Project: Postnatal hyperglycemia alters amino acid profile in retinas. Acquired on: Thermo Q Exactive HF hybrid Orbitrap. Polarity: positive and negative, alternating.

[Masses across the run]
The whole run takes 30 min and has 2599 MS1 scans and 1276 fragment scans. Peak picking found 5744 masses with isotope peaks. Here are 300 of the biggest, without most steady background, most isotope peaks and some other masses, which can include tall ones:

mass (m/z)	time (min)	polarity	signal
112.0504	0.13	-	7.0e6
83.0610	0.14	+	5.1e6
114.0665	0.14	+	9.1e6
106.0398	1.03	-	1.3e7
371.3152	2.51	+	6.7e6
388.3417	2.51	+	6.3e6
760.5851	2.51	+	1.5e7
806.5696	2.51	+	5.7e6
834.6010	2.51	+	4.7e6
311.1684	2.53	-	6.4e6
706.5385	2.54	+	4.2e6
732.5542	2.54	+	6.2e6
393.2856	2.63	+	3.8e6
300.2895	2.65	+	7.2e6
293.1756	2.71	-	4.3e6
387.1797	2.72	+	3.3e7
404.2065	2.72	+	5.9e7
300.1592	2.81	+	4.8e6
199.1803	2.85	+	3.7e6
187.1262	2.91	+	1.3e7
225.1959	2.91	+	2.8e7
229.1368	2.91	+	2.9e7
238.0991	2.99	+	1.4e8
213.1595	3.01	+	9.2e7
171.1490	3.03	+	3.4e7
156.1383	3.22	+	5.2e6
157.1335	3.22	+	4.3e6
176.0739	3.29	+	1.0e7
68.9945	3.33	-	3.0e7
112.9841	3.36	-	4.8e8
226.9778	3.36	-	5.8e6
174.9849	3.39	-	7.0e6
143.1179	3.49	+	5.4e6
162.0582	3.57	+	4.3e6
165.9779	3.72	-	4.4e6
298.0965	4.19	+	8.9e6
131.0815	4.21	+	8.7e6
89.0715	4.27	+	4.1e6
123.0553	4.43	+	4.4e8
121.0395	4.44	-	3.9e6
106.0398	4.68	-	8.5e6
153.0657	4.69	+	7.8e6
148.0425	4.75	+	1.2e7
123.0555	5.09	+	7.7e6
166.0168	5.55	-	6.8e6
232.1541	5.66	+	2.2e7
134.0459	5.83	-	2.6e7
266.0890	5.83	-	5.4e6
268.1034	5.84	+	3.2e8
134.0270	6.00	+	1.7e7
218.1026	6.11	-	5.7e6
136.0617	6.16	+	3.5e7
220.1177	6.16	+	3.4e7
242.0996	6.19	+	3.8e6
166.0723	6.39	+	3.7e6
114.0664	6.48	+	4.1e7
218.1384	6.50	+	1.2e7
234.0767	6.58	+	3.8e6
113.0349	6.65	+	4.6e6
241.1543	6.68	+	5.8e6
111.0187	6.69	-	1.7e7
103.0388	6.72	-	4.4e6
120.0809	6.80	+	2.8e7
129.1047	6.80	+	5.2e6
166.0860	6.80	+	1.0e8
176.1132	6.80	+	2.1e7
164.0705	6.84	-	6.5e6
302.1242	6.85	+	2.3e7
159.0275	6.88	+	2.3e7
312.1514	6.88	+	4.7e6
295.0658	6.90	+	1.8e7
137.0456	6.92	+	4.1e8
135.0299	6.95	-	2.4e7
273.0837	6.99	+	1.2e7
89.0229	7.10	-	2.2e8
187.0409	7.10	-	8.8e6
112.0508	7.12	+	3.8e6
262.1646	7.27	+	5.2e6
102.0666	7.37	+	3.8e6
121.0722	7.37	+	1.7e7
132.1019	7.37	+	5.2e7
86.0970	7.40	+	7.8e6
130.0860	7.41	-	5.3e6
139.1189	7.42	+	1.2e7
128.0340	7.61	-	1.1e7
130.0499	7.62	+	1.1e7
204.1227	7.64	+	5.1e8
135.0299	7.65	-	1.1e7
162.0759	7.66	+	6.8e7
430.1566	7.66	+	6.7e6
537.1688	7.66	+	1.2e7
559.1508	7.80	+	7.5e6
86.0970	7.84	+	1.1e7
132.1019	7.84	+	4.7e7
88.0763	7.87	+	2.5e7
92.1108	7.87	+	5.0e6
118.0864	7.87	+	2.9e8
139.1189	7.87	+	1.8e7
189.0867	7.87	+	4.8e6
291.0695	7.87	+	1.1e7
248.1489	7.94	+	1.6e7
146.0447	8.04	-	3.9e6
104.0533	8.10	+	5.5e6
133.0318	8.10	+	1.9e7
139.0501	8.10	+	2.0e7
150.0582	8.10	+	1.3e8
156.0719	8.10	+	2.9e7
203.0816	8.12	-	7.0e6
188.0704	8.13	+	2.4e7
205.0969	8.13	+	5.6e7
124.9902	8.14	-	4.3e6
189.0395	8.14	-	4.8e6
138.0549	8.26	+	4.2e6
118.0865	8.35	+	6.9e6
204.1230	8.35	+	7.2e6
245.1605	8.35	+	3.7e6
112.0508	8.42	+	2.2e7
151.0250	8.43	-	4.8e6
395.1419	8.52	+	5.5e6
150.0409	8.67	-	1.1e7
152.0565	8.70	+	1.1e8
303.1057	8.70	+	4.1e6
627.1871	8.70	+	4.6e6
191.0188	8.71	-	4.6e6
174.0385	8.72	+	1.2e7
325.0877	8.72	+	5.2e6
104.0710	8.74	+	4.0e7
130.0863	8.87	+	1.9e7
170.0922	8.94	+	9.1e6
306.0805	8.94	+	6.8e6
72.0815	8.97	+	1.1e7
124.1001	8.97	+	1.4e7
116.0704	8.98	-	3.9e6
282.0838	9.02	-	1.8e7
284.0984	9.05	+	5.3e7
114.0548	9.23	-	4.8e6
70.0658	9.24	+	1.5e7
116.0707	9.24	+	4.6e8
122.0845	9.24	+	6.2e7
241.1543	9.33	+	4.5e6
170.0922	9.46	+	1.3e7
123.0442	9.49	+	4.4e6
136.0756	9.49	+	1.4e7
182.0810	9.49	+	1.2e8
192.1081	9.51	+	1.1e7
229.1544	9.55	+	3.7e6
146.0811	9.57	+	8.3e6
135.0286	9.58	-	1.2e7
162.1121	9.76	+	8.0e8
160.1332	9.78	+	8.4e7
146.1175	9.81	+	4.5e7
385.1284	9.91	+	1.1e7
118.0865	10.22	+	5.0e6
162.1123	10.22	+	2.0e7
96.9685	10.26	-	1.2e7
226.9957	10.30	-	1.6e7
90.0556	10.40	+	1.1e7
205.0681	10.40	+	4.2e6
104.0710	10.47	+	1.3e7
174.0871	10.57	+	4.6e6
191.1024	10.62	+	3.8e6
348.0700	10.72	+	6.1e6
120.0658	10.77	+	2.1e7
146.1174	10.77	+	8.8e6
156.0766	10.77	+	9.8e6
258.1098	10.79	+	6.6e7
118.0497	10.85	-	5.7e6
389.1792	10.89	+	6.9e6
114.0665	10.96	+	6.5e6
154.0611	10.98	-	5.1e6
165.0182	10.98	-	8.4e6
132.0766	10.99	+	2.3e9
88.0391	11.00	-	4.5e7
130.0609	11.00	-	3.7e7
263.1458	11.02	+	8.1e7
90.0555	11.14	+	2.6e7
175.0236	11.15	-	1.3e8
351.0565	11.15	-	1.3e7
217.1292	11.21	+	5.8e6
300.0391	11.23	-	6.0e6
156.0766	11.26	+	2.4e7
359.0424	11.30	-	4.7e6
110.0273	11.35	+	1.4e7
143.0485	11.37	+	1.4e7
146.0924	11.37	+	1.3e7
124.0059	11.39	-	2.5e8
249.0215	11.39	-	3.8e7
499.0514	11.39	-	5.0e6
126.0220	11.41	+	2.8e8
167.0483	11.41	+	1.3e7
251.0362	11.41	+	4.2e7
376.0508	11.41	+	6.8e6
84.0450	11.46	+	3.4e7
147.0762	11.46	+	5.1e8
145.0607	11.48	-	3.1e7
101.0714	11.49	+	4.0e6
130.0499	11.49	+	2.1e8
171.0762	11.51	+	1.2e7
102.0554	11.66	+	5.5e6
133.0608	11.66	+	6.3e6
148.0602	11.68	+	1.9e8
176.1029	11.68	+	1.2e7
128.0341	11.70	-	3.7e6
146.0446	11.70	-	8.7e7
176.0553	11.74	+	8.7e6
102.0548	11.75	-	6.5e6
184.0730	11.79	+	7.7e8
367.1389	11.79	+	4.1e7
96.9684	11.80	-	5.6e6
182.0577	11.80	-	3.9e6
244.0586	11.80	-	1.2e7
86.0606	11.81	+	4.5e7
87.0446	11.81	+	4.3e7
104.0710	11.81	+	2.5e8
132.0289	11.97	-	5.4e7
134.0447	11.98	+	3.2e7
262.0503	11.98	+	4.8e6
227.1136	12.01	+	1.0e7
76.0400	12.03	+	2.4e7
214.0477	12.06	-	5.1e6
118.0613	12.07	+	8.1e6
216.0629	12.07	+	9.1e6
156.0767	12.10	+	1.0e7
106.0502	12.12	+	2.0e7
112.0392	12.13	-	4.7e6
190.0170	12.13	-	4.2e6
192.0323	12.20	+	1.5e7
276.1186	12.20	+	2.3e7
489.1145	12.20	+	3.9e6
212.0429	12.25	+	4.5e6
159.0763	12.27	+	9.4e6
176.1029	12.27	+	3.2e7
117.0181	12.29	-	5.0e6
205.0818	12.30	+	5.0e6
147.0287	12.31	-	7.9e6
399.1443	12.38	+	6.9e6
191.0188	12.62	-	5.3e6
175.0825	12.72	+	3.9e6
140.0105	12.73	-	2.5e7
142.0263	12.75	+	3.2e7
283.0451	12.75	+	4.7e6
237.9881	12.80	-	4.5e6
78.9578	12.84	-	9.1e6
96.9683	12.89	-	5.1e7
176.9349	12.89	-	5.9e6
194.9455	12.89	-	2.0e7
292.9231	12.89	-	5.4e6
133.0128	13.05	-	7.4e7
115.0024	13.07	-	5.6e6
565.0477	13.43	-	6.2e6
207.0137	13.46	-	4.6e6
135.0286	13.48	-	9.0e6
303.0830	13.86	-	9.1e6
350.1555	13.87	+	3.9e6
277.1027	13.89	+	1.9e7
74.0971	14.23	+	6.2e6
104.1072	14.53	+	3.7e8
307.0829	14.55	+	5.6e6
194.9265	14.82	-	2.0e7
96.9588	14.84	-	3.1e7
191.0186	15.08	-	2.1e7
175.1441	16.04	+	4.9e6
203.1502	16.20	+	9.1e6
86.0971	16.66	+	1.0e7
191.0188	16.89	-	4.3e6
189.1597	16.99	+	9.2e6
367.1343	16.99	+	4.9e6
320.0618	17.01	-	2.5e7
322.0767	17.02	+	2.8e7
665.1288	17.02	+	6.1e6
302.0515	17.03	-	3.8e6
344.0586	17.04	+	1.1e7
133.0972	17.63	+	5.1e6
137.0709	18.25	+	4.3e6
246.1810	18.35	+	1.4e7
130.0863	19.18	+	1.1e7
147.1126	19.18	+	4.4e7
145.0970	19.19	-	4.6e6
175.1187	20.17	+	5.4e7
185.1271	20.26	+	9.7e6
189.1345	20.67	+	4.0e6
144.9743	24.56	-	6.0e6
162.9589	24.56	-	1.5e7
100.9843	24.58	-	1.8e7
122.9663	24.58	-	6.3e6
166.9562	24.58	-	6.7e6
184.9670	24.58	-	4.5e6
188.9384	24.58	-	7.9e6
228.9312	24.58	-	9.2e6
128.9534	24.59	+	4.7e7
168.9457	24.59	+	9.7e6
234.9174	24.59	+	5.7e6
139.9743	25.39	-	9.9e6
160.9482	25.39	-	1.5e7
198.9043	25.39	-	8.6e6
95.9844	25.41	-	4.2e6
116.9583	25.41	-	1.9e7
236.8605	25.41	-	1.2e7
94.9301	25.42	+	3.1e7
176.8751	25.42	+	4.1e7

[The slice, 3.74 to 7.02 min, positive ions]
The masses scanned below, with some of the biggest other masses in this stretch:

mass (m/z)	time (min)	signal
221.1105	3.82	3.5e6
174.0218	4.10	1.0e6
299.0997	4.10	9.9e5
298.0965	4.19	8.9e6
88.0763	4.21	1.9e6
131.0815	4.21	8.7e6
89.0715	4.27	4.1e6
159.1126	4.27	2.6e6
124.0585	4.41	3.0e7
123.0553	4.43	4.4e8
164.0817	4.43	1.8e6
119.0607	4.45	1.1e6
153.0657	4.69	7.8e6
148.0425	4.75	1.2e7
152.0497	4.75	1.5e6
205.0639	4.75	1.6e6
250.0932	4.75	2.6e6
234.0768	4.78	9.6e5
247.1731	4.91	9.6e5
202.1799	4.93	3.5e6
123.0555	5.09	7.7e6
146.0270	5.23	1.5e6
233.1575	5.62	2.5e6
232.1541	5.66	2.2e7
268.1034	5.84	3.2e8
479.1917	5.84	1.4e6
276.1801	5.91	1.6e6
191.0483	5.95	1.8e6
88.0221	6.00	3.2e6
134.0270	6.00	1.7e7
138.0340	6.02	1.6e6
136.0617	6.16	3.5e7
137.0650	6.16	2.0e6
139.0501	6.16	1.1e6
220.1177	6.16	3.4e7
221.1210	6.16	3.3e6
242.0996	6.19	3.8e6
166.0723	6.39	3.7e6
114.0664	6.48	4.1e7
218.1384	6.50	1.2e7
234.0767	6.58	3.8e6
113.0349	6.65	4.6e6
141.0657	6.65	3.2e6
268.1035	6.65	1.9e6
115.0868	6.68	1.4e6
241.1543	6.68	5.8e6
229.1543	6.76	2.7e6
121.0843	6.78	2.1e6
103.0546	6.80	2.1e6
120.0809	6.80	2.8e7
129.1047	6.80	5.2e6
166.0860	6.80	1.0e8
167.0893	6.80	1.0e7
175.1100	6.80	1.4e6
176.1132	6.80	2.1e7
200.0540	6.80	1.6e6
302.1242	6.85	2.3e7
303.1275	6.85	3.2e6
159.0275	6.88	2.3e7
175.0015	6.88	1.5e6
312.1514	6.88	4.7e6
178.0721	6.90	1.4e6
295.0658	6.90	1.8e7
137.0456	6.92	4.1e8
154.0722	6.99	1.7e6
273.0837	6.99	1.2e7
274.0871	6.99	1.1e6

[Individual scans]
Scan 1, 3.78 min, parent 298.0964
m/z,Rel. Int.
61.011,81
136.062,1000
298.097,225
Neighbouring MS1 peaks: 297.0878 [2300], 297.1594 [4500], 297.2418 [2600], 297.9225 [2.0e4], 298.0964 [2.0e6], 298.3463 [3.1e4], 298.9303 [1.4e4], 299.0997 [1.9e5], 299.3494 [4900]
[M+H]+, C11H15N5O3S, CSCC1OC(n2cnc3c(N)ncnc32)C(O)C1O, 5'-methylthioadenosine [level 2]. Belongs to Nucleosides, nucleotides, and analogues > 5-deoxyribonucleosides.
Annotated peaks:
- 298.097 = C11H16N5O3S+ (precursor)
- 136.062 = C5H6N5+ protonated adenine
- 61.011 = C2H5S+

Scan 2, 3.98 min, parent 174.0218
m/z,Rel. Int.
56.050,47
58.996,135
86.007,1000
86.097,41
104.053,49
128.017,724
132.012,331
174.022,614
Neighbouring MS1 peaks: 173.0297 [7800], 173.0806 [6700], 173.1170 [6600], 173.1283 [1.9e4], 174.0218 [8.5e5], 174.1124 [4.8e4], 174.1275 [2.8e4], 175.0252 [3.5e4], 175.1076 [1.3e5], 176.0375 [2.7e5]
C6H8NO3S+; most likely C6H7NO3S as [M+H]+. No structure assigned.
Annotated peaks:
- 174.022 = C6H8NO3S+ (precursor)
- 132.012 = C4H6NO2S+ (C2H2O lost)
- 128.017 = C5H6NOS+ (CH2O2 lost)
- 86.007 = C3H4NS+ (C3H4O3 lost)
- 58.996 = C2H3S+
- 56.050 = C3H6N+
Candidates for C6H7NO3S [M+H]+, with the chance of each:
- 21% CC(=O)C1=NC(C(=O)O)CS1 (in silico)
- 7% 7-oxo-4-thia-1-azabicyclo[3.2.0]heptane-2-carboxylic acid, O=C(O)C1CSC2CC(=O)N21
- 72% other

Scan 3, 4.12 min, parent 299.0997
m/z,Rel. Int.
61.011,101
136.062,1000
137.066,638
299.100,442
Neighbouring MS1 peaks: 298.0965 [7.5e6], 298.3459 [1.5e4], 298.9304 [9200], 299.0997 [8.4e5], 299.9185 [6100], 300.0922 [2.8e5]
[M+H]+ of C11H15N5O3S, probably 5'-methylthioadenosine, CSCC1OC(n2cnc3c(N)ncnc32)C(O)C1O. Class: 5'-deoxyribonucleosides. What was isolated is the M+1 isotope of that ion.

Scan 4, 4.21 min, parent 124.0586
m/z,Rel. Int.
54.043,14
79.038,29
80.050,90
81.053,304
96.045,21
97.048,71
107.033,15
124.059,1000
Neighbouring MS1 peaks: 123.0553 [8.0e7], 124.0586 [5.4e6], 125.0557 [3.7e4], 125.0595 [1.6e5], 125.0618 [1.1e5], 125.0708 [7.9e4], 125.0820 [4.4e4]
Ion formula C6H7N2O+; adduct and structure open. What was isolated is the M+1 isotope of that ion.

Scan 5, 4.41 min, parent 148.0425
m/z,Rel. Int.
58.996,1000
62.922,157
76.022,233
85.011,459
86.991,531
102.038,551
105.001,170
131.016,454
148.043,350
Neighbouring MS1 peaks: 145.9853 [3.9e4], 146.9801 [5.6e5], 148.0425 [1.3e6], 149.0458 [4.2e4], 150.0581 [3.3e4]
[M+H]+ of C5H9NO2S; best candidate, uncertain: 2-methyl-1,3-thiazolidine-4-carboxylic acid, CC1NC(C(=O)O)CS1. Class: Carboxylic acids and derivatives.
Annotated peaks:
- 148.043 = C5H10NO2S+ (precursor)
- 131.016 = C5H7O2S+ (NH3 lost)
- 105.001 = C3H5O2S+ (C2H5N lost)
- 102.038 = C4H8NS+ (CH2O2 lost)
- 86.991 = C3H3OS+ (C2H7NO lost)
- 85.011 = C4H5S+ (CH5NO2 lost)
- 76.022 = C2H6NS+ (C3H4O2 lost)
- 58.996 = C2H3S+ (C3H7NO2 lost)
Candidates for C5H9NO2S [M+H]+, with the chance of each:
- 70% 2-methyl-1,3-thiazolidine-4-carboxylic acid, CC1NC(C(=O)O)CS1
- 30% other

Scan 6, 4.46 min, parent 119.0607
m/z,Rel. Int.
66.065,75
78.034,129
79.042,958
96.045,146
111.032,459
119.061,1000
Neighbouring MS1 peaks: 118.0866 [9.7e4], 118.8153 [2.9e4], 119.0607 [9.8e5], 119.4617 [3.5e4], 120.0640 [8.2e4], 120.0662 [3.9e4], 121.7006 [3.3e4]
Small ions: 78.034 C5H4N+.

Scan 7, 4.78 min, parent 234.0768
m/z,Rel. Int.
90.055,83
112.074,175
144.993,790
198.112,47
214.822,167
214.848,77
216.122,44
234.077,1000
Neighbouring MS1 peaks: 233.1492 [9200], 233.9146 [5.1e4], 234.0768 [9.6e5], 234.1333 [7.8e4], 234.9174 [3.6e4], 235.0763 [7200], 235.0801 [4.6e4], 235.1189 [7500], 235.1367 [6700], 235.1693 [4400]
Best ion formula, uncertain: C7H17NNaO4S+. Class: Organic sulfonic acids and derivatives.
Annotated peaks:
- 234.077 = C7H17NNaO4S+ (precursor)
- 144.993 = C3H6NaO3S+ (C4H11NO lost)
- 112.074 = C4H11NNaO+
- 90.055 = C3H8NO2+

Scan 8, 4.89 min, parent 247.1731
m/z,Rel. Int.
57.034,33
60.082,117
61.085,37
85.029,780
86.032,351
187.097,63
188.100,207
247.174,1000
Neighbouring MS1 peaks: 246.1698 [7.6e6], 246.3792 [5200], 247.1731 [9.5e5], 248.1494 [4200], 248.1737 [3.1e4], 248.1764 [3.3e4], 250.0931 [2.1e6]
Neutral losses: C3H9N to 188.100. Small ions: 60.082 C3H10N+.

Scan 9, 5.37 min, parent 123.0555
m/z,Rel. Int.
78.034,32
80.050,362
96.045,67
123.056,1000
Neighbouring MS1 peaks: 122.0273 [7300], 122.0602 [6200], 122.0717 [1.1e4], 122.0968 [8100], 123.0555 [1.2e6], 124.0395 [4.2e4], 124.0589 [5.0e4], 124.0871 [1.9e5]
Likely Nicotinamide, NC(=O)c1cccnc1 or a close isomer (C6H6N2O, [M+H]+). Class: Pyridines and derivatives.
Annotated peaks:
- 123.056 = C6H7N2O+ (precursor)
- 96.045 = C5H6NO+ (HCN lost)
- 80.050 = C5H6N+ (HNCO lost)
- 78.034 = C5H4N+ (CH3NO lost)
Candidates for C6H6N2O [M+H]+, with the chance of each:
- 45% Nicotinamide, NC(=O)c1cccnc1
- 55% other

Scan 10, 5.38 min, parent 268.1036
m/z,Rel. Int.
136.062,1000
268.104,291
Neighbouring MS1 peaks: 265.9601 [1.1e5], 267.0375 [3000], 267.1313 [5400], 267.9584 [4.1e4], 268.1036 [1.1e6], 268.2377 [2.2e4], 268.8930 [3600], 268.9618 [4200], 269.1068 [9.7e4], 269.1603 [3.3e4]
[M+H]+ of C10H13N5O4, probably Adenosine, Nc1ncnc2c1ncn2C1OC(CO)C(O)C1O. Class: Purine nucleosides.
Annotated peaks:
- 268.104 = C10H14N5O4+ (precursor)
- 136.062 = C5H6N5+ protonated adenine
Candidates for C10H13N5O4 [M+H]+, with the chance of each:
- 84% Adenosine, Nc1ncnc2c1ncn2C1OC(CO)C(O)C1O
- 16% other

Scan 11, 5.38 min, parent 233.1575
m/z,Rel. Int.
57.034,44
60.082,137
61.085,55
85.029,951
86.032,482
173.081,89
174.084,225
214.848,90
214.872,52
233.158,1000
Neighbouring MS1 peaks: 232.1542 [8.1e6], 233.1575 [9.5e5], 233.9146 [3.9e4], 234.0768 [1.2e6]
Ion formula C11H22NO4+; adduct and structure open. Class: Fatty Acyls. What was isolated is the M+1 isotope of that ion.

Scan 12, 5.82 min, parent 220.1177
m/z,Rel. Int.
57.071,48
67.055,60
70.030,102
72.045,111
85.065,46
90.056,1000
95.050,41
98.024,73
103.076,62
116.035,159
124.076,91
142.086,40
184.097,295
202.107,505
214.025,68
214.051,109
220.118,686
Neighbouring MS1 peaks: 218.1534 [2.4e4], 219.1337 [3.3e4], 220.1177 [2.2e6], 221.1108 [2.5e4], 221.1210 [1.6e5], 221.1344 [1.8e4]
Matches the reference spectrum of pantothenic acid. Formula C9H17NO5, ion [M+H]+, structure CC(C)(CO)C(O)C(=O)NCCC(=O)O. Compound class: Organic oxygen compounds > Organooxygen compounds.
Annotated peaks:
- 220.118 = C9H18NO5+ (precursor)
- 202.107 = C9H16NO4+ (H2O lost)
- 184.097 = C9H14NO3+ (2 H2O lost)
- 142.086 = C7H12NO2+ (C2H6O3 lost)
- 124.076 = C7H10NO+
- 116.035 = C4H6NO3+ (piece *C(=O)NCCC(=O)O)
- 103.076 = C5H11O2+ (piece *C(O)C(C)(C)CO)
- 98.024 = C4H4NO2+
- 95.050 = C6H7O+
- 90.056 = C3H8NO2+
- 85.065 = C5H9O+
- 72.045 = C3H6NO+
- 70.030 = C3H4NO+
- 67.055 = C5H7+
- 57.071 = C4H9+

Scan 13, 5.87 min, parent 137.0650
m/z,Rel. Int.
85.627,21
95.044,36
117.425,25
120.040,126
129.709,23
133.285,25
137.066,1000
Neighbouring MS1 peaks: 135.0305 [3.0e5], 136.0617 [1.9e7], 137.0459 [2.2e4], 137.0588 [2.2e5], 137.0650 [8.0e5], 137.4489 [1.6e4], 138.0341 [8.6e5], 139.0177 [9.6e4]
Best ion formula, uncertain: C5H6N5+. What was isolated is the M+1 isotope of that ion.

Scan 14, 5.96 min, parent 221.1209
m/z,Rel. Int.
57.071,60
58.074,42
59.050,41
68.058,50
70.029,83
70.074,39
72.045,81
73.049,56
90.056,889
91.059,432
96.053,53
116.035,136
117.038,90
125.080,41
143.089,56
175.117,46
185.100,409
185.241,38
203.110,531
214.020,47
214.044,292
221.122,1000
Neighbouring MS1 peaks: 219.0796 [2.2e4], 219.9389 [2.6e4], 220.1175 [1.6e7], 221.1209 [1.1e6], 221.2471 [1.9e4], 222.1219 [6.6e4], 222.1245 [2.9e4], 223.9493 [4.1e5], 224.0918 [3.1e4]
Ion formula C9H18NO5+; adduct and structure open. What was isolated is the M+1 isotope of that ion.

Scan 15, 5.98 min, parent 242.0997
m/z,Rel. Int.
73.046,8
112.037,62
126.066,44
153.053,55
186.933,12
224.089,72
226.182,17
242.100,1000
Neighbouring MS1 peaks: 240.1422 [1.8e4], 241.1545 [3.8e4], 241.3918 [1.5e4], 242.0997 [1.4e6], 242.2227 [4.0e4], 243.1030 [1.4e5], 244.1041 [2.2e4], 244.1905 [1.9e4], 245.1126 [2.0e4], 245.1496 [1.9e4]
Comes out with scan 12, and together they fit one molecule, C9H17NO5, as [M+H]+ there and [M+Na]+ here. [M+Na]+ of C9H17NO5, probably pantothenic acid, CC(C)(CO)C(O)C(=O)NCCC(=O)O.
Annotated peaks:
- 242.100 = C9H17NNaO5+ (precursor)
- 224.089 = C9H15NNaO4+ (H2O lost)
- 153.053 = C6H10NaO3+ (C3H7NO2 lost)
- 112.037 = C3H7NNaO2+
Candidates for C9H17NO5 [M+Na]+, with the chance of each:
- 82% pantothenic acid, CC(C)(CO)C(O)C(=O)NCCC(=O)O
- 18% other

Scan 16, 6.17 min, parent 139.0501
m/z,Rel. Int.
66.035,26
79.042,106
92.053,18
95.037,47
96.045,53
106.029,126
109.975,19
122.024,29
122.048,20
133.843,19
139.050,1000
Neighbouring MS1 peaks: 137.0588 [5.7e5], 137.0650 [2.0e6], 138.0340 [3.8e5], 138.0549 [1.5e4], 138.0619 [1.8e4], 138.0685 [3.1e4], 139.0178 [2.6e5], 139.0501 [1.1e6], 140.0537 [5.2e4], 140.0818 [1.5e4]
[M+H]+ of C6H6N2O2, probably Nicotinamide N-oxide, NC(=O)c1ccc[n+]([O-])c1. Class: Pyridines and derivatives.
Annotated peaks:
- 139.050 = C6H7N2O2+ (precursor)
- 122.048 = C6H6N2O+•
- 122.024 = C6H4NO2+ (NH3 lost)
- 96.045 = C5H6NO+ (HNCO lost)
- 95.037 = C5H5NO+•
- 79.042 = C5H5N+•
- 66.035 = C4H4N+ (C2H3NO2 lost)
Candidates for C6H6N2O2 [M+H]+, with the chance of each:
- 70% Nicotinamide N-oxide, NC(=O)c1ccc[n+]([O-])c1
- 10% 1-oxidopyridin-1-ium-4-carboxamide, NC(=O)c1cc[n+]([O-])cc1
- 6% oxazepine-7-carboxamide, NC(=O)C1=CC=CC=NO1
- 14% other

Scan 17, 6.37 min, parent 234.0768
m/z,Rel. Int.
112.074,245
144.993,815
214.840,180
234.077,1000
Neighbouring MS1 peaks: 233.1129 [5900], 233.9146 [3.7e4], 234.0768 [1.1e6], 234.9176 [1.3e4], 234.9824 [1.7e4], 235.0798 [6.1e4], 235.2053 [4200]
Best ion formula, uncertain: C7H17NNaO4S+. Class: Organic sulfonic acids and derivatives.
Annotated peaks:
- 234.077 = C7H17NNaO4S+ (precursor)
- 144.993 = C3H6NaO3S+ (C4H11NO lost)
- 112.074 = C4H11NNaO+
Candidates for C7H17NO4S [M+Na]+, with the chance of each:
- 11% C[N+](C)(CCO)CCCS(=O)(=O)[O-]
- 89% other

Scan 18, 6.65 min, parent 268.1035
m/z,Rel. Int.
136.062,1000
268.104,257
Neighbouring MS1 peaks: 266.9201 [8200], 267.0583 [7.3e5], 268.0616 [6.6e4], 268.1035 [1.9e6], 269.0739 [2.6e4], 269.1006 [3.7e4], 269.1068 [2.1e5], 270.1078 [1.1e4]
C10H14N5O4+; most likely C10H13N5O4 as [M+H]+. No structure assigned. Class: Purine nucleosides.
Annotated peaks:
- 268.104 = C10H14N5O4+ (precursor)
- 136.062 = C5H6N5+
Candidates for C10H13N5O4 [M+H]+, with the chance of each:
- 32% Adenosine, Nc1ncnc2c1ncn2C1OC(CO)C(O)C1O
- 68% other

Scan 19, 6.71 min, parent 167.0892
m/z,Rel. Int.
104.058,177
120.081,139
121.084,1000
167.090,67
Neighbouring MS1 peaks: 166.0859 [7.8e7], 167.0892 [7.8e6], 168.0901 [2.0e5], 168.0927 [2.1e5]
Neutral losses: CH2O2 to 121.084.

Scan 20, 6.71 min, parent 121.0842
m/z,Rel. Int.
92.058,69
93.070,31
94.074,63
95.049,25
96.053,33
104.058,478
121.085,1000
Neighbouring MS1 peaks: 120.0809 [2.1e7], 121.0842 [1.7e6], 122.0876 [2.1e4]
Best ion formula, uncertain: C8H10N+. What was isolated is the M+1 isotope of that ion.

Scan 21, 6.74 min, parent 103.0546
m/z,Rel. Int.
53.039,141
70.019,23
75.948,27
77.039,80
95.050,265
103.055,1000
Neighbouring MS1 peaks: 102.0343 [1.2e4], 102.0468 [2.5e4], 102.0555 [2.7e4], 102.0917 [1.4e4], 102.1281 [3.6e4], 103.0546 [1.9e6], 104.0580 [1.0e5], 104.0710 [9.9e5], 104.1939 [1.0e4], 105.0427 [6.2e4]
Ion formula C8H7+; adduct and structure open. A better scan would help confirm this.

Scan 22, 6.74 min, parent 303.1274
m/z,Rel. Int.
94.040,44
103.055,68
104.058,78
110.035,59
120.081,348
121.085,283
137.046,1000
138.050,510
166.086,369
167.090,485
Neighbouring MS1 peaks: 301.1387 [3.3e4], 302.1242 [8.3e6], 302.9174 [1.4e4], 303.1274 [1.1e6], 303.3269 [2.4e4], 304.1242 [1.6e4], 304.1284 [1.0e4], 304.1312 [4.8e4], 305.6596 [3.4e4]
Candidate ion formulas, none certain: C15H19N4OS+ 0.34. Small ions: 137.046 C5H5N4O+, 120.081 C8H10N+, 110.035 C4H4N3O+, 103.055 C8H7+.

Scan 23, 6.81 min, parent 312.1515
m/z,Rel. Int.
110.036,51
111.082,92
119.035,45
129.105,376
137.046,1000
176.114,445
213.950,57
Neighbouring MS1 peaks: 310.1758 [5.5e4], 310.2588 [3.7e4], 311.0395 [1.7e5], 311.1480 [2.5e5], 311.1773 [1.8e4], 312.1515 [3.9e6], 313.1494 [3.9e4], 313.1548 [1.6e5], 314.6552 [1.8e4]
Small ions: 110.036 C4H4N3O+.

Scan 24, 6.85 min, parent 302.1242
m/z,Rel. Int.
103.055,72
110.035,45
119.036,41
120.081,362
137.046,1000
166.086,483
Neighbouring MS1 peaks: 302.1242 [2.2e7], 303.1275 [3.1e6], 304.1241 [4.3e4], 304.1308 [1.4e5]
Candidate ion formulas, none certain: C14H16N5O3+ 0.82. If right, neutral C14H15N5O3, [M+H]+. Assuming C14H16N5O3+: peaks explained: 166.086 C9H12NO2+, 137.046 C5H5N4O+, 120.081 C8H10N+, 119.036 C5H3N4+, 110.035 C4H4N3O+, 103.055 C8H7+.

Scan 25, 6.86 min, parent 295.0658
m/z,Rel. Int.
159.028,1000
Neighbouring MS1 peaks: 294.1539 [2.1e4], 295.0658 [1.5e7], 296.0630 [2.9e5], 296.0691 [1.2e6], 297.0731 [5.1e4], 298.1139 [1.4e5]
Ion formula C10H8N8NaO2+; adduct and structure open. Another ion of the same compound would help confirm this.
Annotated peaks:
- 159.028 = C5H4N4NaO+

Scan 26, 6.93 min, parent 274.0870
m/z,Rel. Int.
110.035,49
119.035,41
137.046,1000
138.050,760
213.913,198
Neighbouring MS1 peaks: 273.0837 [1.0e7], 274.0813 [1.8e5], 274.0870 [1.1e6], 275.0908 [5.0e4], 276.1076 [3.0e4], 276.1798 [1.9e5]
Ion formula C10H9N8O2+; adduct and structure open. What was isolated is the M+1 isotope of that ion.

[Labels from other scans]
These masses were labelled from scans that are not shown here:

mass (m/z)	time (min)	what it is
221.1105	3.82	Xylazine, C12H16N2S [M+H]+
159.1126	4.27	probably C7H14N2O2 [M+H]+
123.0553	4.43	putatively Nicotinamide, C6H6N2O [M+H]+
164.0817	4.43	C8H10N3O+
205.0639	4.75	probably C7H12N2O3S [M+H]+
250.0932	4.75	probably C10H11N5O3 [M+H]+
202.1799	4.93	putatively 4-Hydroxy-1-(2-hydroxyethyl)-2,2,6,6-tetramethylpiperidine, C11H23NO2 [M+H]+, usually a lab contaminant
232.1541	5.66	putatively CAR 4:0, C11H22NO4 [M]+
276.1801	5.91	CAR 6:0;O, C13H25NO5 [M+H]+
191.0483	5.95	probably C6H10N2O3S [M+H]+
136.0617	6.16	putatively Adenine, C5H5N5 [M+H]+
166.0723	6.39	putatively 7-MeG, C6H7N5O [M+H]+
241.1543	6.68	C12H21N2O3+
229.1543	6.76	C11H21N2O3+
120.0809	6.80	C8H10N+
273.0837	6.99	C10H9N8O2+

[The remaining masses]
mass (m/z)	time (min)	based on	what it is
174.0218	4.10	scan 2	probably C6H7NO3S [M+H]+
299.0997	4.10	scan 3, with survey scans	probably an isotope peak of 298.0965
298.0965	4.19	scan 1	putatively 5'-methylthioadenosine, C11H15N5O3S [M+H]+
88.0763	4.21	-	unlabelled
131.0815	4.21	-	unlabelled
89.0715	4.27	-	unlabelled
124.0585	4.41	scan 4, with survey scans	probably an isotope peak of 123.0553
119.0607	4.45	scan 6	unlabelled
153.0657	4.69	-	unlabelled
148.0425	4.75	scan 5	tentatively 2-methyl-1,3-thiazolidine-4-carboxylic acid, C5H9NO2S [M+H]+
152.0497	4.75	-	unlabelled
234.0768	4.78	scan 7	tentatively C7H17NNaO4S+
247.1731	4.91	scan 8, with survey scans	probably an isotope peak of 246.1697
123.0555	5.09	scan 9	likely Nicotinamide or an isomer, C6H6N2O [M+H]+
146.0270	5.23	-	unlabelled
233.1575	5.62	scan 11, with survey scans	probably an isotope peak of 232.1541
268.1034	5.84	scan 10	likely Adenosine, C10H13N5O4 [M+H]+
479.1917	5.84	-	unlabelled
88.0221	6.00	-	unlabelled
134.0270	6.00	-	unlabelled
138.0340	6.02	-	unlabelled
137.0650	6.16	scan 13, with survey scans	probably an isotope peak of 136.0617
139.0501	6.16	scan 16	likely Nicotinamide N-oxide, C6H6N2O2 [M+H]+
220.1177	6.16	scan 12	putatively pantothenic acid, C9H17NO5 [M+H]+
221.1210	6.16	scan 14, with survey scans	probably an isotope peak of 220.1177
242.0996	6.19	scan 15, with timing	probably [M+Na]+ of the molecule that gives 220.1177 (putatively pantothenic acid)
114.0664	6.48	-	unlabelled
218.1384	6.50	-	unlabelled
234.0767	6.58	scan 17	tentatively C7H17NNaO4S+
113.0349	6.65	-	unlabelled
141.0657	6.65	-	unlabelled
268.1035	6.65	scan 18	probably C10H13N5O4 [M+H]+
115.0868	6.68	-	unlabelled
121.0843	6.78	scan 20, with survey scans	probably an isotope peak of 120.0809
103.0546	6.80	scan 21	probably C8H7+
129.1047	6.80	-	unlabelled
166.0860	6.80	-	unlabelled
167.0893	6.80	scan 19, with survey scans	probably an isotope peak of 166.0860
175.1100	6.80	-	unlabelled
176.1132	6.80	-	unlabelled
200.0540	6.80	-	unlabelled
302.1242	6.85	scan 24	unlabelled
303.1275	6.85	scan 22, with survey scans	probably an isotope peak of 302.1242
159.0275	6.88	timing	probably an in-source fragment of the molecule that gives 295.0658 (C10H8N8NaO2+)
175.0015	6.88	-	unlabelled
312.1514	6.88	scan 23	unlabelled
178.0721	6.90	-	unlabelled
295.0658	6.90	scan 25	probably C10H8N8NaO2+
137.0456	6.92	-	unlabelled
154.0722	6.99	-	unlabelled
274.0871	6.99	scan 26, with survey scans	probably an isotope peak of 273.0837

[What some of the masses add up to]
- At 6.16 min, 2 masses probably come from one molecule, putatively pantothenic acid (C9H17NO5): 220.1177 [M+H]+ and 242.0996 [M+Na]+.